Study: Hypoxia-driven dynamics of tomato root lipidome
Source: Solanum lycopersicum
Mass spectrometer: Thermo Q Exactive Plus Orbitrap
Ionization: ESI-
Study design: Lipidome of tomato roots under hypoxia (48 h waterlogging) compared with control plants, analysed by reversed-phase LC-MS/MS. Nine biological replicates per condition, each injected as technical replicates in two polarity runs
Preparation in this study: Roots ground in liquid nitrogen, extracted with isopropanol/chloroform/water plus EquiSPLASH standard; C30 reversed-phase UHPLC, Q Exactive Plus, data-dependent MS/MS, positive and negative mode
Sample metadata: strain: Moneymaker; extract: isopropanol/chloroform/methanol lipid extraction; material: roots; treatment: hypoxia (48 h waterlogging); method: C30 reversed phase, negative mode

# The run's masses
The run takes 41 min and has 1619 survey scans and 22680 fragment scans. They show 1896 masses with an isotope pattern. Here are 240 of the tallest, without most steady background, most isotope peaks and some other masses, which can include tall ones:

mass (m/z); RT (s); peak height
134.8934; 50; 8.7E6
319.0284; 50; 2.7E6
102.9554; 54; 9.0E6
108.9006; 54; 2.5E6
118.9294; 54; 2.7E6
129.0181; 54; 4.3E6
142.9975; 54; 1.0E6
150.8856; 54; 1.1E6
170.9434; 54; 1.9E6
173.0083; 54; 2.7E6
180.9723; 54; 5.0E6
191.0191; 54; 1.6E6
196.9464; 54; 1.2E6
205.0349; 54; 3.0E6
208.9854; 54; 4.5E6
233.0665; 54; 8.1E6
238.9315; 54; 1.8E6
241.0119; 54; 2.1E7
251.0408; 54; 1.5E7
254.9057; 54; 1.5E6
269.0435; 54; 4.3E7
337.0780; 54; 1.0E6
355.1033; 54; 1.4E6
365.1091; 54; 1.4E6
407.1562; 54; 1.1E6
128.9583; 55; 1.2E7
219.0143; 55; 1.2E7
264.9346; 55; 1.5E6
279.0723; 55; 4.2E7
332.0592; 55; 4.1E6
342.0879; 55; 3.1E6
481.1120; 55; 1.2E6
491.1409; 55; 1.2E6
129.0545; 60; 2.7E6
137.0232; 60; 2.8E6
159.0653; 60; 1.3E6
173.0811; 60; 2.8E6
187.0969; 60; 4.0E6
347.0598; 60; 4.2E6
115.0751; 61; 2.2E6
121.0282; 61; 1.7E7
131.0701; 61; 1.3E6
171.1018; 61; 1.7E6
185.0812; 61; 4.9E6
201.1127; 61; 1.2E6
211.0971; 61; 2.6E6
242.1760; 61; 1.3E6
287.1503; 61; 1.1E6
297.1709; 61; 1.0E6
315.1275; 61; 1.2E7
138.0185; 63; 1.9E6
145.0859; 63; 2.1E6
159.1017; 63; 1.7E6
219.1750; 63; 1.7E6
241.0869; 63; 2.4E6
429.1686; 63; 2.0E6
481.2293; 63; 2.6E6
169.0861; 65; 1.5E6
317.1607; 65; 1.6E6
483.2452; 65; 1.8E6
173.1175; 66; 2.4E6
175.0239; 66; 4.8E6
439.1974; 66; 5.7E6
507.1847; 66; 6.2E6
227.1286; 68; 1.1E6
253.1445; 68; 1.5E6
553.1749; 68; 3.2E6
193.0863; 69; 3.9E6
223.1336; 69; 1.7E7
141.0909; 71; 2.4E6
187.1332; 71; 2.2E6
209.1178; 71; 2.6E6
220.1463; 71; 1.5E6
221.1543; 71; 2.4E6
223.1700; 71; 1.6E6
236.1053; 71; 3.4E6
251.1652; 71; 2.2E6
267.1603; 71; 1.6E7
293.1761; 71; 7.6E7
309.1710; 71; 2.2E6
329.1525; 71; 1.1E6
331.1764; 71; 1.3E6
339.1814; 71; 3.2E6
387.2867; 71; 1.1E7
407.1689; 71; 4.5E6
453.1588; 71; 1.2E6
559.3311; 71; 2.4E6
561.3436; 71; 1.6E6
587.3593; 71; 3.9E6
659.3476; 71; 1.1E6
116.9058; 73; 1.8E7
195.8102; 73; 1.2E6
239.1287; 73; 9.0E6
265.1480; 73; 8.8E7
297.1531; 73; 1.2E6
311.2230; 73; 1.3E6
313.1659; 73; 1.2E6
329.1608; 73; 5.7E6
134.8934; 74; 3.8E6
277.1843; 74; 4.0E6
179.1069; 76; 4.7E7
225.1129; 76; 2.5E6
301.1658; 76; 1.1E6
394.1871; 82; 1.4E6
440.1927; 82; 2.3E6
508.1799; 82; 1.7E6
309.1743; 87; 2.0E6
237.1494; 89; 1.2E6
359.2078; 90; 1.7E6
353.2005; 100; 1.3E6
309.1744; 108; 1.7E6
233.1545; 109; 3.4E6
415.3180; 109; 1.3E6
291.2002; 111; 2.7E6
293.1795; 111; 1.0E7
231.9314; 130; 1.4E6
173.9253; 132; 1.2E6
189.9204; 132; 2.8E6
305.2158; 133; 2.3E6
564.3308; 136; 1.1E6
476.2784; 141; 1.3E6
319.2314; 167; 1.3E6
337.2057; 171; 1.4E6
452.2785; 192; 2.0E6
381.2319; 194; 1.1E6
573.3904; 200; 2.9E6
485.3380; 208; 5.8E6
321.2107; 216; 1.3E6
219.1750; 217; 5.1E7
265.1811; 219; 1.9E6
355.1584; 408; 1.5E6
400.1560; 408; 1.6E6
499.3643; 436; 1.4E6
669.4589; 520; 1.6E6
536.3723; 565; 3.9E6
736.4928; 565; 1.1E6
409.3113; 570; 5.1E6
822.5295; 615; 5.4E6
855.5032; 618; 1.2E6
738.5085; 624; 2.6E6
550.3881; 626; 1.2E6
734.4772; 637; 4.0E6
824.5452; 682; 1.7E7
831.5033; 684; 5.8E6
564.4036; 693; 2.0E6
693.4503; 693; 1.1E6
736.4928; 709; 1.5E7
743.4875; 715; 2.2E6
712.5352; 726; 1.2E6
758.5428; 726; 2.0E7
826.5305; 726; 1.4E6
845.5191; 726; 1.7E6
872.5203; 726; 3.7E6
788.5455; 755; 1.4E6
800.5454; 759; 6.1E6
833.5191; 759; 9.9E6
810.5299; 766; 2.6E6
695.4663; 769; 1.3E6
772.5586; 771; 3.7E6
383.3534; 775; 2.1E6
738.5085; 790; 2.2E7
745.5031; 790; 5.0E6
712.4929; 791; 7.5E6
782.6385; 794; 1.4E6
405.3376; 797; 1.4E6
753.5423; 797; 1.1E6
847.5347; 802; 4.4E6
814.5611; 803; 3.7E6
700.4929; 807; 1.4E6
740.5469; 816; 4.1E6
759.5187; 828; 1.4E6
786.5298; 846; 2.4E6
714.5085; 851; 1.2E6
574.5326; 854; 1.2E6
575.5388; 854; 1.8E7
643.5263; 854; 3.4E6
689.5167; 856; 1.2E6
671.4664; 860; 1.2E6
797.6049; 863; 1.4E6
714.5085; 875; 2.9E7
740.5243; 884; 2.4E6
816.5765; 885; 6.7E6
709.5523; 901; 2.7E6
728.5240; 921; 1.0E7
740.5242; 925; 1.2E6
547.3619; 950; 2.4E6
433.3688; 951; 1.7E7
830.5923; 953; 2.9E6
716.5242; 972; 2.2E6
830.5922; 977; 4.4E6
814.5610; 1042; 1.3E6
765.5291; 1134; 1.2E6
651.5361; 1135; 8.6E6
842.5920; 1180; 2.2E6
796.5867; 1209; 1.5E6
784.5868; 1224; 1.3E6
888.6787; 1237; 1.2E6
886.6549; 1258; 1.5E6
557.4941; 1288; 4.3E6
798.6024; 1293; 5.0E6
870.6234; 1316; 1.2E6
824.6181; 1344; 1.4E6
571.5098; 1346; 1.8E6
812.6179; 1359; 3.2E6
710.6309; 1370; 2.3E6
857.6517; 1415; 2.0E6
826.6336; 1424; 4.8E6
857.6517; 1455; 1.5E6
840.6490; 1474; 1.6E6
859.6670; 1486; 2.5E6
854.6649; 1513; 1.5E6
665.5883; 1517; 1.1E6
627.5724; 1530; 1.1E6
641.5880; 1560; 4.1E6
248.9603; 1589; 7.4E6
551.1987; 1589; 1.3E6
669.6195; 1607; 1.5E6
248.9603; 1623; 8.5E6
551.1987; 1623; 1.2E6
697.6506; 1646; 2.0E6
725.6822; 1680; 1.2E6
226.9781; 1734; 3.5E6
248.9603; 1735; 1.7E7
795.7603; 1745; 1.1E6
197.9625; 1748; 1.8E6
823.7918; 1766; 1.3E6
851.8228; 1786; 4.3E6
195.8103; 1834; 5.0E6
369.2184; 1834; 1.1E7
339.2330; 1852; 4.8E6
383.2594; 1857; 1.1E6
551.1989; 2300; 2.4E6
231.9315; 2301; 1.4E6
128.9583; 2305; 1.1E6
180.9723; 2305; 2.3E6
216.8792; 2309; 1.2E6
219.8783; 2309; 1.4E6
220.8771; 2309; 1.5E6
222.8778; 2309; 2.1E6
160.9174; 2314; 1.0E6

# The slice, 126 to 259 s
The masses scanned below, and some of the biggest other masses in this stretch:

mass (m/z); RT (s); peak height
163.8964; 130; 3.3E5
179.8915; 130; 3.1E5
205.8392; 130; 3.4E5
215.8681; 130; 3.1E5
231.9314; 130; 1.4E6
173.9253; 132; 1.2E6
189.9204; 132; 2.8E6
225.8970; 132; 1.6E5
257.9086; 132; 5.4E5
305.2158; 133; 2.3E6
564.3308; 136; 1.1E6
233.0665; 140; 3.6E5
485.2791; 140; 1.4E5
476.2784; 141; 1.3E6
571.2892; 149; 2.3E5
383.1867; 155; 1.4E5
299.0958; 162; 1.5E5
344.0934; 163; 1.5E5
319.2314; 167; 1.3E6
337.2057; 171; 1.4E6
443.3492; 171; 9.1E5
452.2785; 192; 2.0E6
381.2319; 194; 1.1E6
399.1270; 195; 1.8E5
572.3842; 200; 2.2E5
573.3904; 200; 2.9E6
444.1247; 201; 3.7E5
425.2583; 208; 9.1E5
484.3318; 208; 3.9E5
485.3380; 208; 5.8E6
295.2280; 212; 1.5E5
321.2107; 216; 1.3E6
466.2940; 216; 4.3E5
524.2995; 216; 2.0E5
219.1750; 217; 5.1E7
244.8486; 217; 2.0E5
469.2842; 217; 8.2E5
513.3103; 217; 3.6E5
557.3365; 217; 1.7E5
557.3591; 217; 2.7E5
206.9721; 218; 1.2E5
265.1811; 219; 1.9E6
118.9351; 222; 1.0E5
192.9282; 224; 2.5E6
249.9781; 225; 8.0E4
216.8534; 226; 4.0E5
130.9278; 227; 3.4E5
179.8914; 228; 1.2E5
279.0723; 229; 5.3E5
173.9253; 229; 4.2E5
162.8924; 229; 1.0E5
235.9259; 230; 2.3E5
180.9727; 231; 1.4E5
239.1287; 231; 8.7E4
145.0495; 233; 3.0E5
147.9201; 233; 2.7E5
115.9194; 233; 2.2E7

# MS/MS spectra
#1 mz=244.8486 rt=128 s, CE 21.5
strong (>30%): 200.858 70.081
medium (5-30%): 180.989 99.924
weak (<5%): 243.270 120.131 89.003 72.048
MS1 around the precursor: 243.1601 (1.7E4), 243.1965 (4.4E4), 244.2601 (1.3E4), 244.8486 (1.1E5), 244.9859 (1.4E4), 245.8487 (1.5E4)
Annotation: Likely inorganic or metal-containing ion. This scan alone may not settle the call. Estimated probability 0.78.

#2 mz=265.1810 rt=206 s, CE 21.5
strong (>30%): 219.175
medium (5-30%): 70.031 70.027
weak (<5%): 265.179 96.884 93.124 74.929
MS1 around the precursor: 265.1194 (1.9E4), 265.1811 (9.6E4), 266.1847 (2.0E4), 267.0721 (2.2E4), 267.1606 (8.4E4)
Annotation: Ion formula C16H25O3-; adduct and structure open. Estimated probability 0.99.
Assigned peaks: 265.179 = C16H25O3- (precursor) | 219.175 = C15H23O- loss of CH2O2

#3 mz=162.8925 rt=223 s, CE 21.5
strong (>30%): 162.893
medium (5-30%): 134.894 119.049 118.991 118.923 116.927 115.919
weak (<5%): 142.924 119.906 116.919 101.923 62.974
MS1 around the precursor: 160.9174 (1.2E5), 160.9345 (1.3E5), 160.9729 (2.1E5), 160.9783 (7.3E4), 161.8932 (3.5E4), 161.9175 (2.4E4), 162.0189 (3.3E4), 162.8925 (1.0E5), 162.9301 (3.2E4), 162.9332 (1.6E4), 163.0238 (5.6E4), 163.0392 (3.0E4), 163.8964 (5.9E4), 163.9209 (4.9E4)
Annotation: Likely inorganic or metal-containing ion. Estimated probability 0.80. The spectrum may be mixed.

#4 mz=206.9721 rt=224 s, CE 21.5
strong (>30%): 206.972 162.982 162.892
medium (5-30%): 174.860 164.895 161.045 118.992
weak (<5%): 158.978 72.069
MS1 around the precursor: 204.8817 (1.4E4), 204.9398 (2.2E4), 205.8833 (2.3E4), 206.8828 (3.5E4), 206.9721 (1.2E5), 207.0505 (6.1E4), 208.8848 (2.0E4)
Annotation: Likely inorganic or metal-containing ion. Estimated probability 0.80.

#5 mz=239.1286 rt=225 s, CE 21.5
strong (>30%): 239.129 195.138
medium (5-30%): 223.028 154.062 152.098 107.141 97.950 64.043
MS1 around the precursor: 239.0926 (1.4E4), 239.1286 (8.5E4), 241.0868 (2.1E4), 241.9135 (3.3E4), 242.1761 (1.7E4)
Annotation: Ion C13H19O4-, likely [M-H]- of C13H20O4; structure open. This scan alone may not settle the call. Estimated probability 0.91.
Assigned peaks: 239.129 = C13H19O4- (precursor) | 195.138 = C12H19O2- loss of CO2
Chance of each structure for C13H20O4 [M-H]-: 6% CC(C)CC(=O)C1=C(O)C(CC(C)C)OC1=O | 6% CC(C)(C)C(=O)C1(O)OC(=O)C=C1C(C)(C)C (in silico) | 88% other

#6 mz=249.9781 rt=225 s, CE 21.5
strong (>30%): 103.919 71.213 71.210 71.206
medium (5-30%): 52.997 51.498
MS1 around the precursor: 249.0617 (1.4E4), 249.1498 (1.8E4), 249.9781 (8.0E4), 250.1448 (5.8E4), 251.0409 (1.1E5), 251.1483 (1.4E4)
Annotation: Likely inorganic or metal-containing ion. This scan alone may not settle the call. Estimated probability 0.78.

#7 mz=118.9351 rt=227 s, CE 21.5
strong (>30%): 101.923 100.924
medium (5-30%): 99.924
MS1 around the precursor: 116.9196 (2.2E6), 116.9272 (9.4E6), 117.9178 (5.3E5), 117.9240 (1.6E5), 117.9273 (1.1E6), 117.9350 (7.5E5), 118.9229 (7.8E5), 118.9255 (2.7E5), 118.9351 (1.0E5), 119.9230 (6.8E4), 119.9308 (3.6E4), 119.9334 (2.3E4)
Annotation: Likely inorganic or metal-containing ion. This scan alone may not settle the call. Estimated probability 0.78. The spectrum may be mixed.

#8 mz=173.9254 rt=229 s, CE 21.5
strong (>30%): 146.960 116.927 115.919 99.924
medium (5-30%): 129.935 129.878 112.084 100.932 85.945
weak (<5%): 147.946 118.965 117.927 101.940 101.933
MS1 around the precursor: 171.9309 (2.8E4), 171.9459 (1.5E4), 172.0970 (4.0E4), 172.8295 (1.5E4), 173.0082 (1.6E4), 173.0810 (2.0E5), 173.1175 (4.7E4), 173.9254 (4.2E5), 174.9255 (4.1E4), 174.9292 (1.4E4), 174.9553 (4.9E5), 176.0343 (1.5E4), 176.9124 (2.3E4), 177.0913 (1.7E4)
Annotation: Likely inorganic or metal-containing ion. Estimated probability 0.80.

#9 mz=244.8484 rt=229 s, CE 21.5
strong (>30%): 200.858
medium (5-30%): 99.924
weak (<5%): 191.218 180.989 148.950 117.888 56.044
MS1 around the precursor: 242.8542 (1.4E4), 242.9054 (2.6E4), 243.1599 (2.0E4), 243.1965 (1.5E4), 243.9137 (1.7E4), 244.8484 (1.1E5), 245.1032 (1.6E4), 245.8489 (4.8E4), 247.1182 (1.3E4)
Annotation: Likely inorganic or metal-containing ion. This scan alone may not settle the call. Estimated probability 0.78.

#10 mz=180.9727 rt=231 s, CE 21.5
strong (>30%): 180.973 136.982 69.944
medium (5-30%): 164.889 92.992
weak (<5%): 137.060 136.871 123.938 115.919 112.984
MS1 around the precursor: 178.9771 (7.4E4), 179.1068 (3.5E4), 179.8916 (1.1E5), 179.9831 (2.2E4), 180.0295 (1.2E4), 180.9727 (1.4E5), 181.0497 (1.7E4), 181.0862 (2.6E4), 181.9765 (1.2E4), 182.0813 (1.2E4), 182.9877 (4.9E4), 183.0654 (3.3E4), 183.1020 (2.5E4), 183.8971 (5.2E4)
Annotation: Likely inorganic or metal-containing ion. Estimated probability 0.80.

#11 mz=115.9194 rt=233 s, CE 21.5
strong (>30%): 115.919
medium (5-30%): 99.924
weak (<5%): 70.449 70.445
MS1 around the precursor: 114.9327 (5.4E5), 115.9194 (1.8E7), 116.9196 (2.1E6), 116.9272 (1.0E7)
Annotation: Likely inorganic or metal-containing ion. This scan alone may not settle the call. Estimated probability 0.78.

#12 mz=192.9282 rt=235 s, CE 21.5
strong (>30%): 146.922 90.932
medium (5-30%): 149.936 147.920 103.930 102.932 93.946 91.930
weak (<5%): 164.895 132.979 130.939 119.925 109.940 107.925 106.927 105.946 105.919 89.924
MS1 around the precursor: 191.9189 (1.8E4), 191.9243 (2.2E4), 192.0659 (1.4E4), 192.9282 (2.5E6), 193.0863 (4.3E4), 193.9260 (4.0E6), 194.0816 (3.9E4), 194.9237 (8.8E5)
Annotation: Likely inorganic or metal-containing ion. Estimated probability 0.80.

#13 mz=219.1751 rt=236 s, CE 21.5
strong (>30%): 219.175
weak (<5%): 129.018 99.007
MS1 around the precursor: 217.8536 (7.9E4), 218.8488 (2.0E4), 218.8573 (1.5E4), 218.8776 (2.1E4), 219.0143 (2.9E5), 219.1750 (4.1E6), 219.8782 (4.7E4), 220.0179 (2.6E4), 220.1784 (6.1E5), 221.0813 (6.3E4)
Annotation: Best ion formula, uncertain: C15H23O-. This scan alone may not settle the call.

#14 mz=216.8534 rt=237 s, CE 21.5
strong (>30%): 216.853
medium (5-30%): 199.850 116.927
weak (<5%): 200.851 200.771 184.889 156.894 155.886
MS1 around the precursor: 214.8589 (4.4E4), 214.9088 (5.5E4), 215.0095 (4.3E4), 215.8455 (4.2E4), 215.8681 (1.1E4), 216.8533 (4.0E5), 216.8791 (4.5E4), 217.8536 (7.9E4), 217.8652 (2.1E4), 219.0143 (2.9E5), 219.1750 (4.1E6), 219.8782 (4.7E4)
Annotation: Likely inorganic or metal-containing ion. Estimated probability 0.80.

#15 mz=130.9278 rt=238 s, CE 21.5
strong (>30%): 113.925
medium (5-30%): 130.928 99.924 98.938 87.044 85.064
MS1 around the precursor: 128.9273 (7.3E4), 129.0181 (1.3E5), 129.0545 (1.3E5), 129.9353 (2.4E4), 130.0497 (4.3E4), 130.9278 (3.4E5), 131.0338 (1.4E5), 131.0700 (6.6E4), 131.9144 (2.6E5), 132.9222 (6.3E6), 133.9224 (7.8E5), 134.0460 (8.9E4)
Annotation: Likely inorganic or metal-containing ion. Estimated probability 0.80.

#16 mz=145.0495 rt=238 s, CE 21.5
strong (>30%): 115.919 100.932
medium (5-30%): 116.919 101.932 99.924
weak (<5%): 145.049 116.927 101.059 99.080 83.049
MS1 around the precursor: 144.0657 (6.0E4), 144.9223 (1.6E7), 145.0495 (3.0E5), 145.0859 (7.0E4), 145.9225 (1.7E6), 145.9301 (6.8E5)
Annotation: Likely inorganic or metal-containing ion. Estimated probability 0.80. The spectrum may be mixed.

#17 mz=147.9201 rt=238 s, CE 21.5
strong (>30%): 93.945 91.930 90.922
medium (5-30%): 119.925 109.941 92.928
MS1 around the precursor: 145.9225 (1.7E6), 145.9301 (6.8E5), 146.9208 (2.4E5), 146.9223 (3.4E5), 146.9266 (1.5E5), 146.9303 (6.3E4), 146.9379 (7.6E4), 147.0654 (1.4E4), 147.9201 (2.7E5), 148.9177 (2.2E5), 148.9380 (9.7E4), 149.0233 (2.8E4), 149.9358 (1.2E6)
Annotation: Likely inorganic or metal-containing ion. Estimated probability 0.80.

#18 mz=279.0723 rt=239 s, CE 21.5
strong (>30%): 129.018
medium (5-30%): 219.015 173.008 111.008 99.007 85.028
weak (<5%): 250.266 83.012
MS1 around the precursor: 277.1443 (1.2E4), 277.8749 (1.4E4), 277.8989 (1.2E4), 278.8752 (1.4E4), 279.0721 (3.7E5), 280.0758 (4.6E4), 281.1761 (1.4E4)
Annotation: Ion formula C10H15O9-; adduct and structure open.

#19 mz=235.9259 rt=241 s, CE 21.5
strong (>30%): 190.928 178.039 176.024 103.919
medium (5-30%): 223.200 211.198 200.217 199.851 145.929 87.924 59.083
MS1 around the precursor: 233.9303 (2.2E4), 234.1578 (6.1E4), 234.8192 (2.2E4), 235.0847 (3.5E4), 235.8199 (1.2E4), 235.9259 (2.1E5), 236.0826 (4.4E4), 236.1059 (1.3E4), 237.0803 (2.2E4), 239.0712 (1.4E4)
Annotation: Likely inorganic or metal-containing ion. Estimated probability 0.80.

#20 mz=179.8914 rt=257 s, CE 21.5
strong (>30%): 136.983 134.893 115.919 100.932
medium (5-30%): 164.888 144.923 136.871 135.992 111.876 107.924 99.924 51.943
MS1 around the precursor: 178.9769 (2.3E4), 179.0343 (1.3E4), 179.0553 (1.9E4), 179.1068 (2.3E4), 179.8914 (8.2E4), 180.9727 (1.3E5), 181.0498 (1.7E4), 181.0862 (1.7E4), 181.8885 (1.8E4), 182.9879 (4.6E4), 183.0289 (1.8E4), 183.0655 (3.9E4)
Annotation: Likely inorganic or metal-containing ion. Estimated probability 0.80.

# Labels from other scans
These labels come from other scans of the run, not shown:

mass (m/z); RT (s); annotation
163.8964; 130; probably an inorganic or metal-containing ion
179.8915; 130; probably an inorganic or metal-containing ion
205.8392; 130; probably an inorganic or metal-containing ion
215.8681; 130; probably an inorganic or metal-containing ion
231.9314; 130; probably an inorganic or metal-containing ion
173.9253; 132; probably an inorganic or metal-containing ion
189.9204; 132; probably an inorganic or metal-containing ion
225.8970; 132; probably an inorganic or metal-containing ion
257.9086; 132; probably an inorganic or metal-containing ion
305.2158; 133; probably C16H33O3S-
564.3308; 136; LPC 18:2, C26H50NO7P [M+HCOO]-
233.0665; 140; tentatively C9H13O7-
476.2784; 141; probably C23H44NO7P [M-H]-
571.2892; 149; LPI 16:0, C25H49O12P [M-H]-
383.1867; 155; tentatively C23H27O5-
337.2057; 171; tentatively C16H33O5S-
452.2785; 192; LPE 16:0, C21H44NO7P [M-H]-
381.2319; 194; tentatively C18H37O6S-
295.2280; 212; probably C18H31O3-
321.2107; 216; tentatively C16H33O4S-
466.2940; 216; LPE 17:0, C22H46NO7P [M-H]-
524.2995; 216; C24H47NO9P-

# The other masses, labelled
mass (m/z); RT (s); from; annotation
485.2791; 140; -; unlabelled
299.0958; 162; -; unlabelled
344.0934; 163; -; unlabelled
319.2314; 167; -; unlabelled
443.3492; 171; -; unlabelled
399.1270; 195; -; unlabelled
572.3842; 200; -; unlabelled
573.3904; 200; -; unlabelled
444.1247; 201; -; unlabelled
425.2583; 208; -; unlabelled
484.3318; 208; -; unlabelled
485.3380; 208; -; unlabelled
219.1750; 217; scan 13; tentatively C15H23O-
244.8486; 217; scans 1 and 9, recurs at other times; probably an inorganic or metal-containing ion (perhaps background, or a peak's tail)
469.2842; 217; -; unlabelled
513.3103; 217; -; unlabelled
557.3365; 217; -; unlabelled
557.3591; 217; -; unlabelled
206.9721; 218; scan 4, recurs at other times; probably an inorganic or metal-containing ion (perhaps background, or a peak's tail)
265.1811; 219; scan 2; C16H25O3-
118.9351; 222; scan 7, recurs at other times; probably an inorganic or metal-containing ion (perhaps background, or a peak's tail)
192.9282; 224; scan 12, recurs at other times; probably an inorganic or metal-containing ion (perhaps background, or a peak's tail)
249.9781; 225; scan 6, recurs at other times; probably an inorganic or metal-containing ion (perhaps background, or a peak's tail)
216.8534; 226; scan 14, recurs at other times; probably an inorganic or metal-containing ion (perhaps background, or a peak's tail)
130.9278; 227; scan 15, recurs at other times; probably an inorganic or metal-containing ion (perhaps background, or a peak's tail)
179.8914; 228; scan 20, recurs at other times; probably an inorganic or metal-containing ion (perhaps background, or a peak's tail)
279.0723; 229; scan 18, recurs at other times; probably C10H15O9- (perhaps background, or a peak's tail)
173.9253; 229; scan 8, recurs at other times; probably an inorganic or metal-containing ion (perhaps background, or a peak's tail)
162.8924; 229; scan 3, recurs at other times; probably an inorganic or metal-containing ion (perhaps background, or a peak's tail)
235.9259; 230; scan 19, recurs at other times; probably an inorganic or metal-containing ion (perhaps background, or a peak's tail)
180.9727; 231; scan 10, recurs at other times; probably an inorganic or metal-containing ion (perhaps background, or a peak's tail)
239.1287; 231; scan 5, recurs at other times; probably C13H20O4 [M-H]- (perhaps background, or a peak's tail)
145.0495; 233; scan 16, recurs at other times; probably an inorganic or metal-containing ion (perhaps background, or a peak's tail)
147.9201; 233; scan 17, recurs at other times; probably an inorganic or metal-containing ion (perhaps background, or a peak's tail)
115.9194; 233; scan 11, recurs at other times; probably an inorganic or metal-containing ion (perhaps background, or a peak's tail)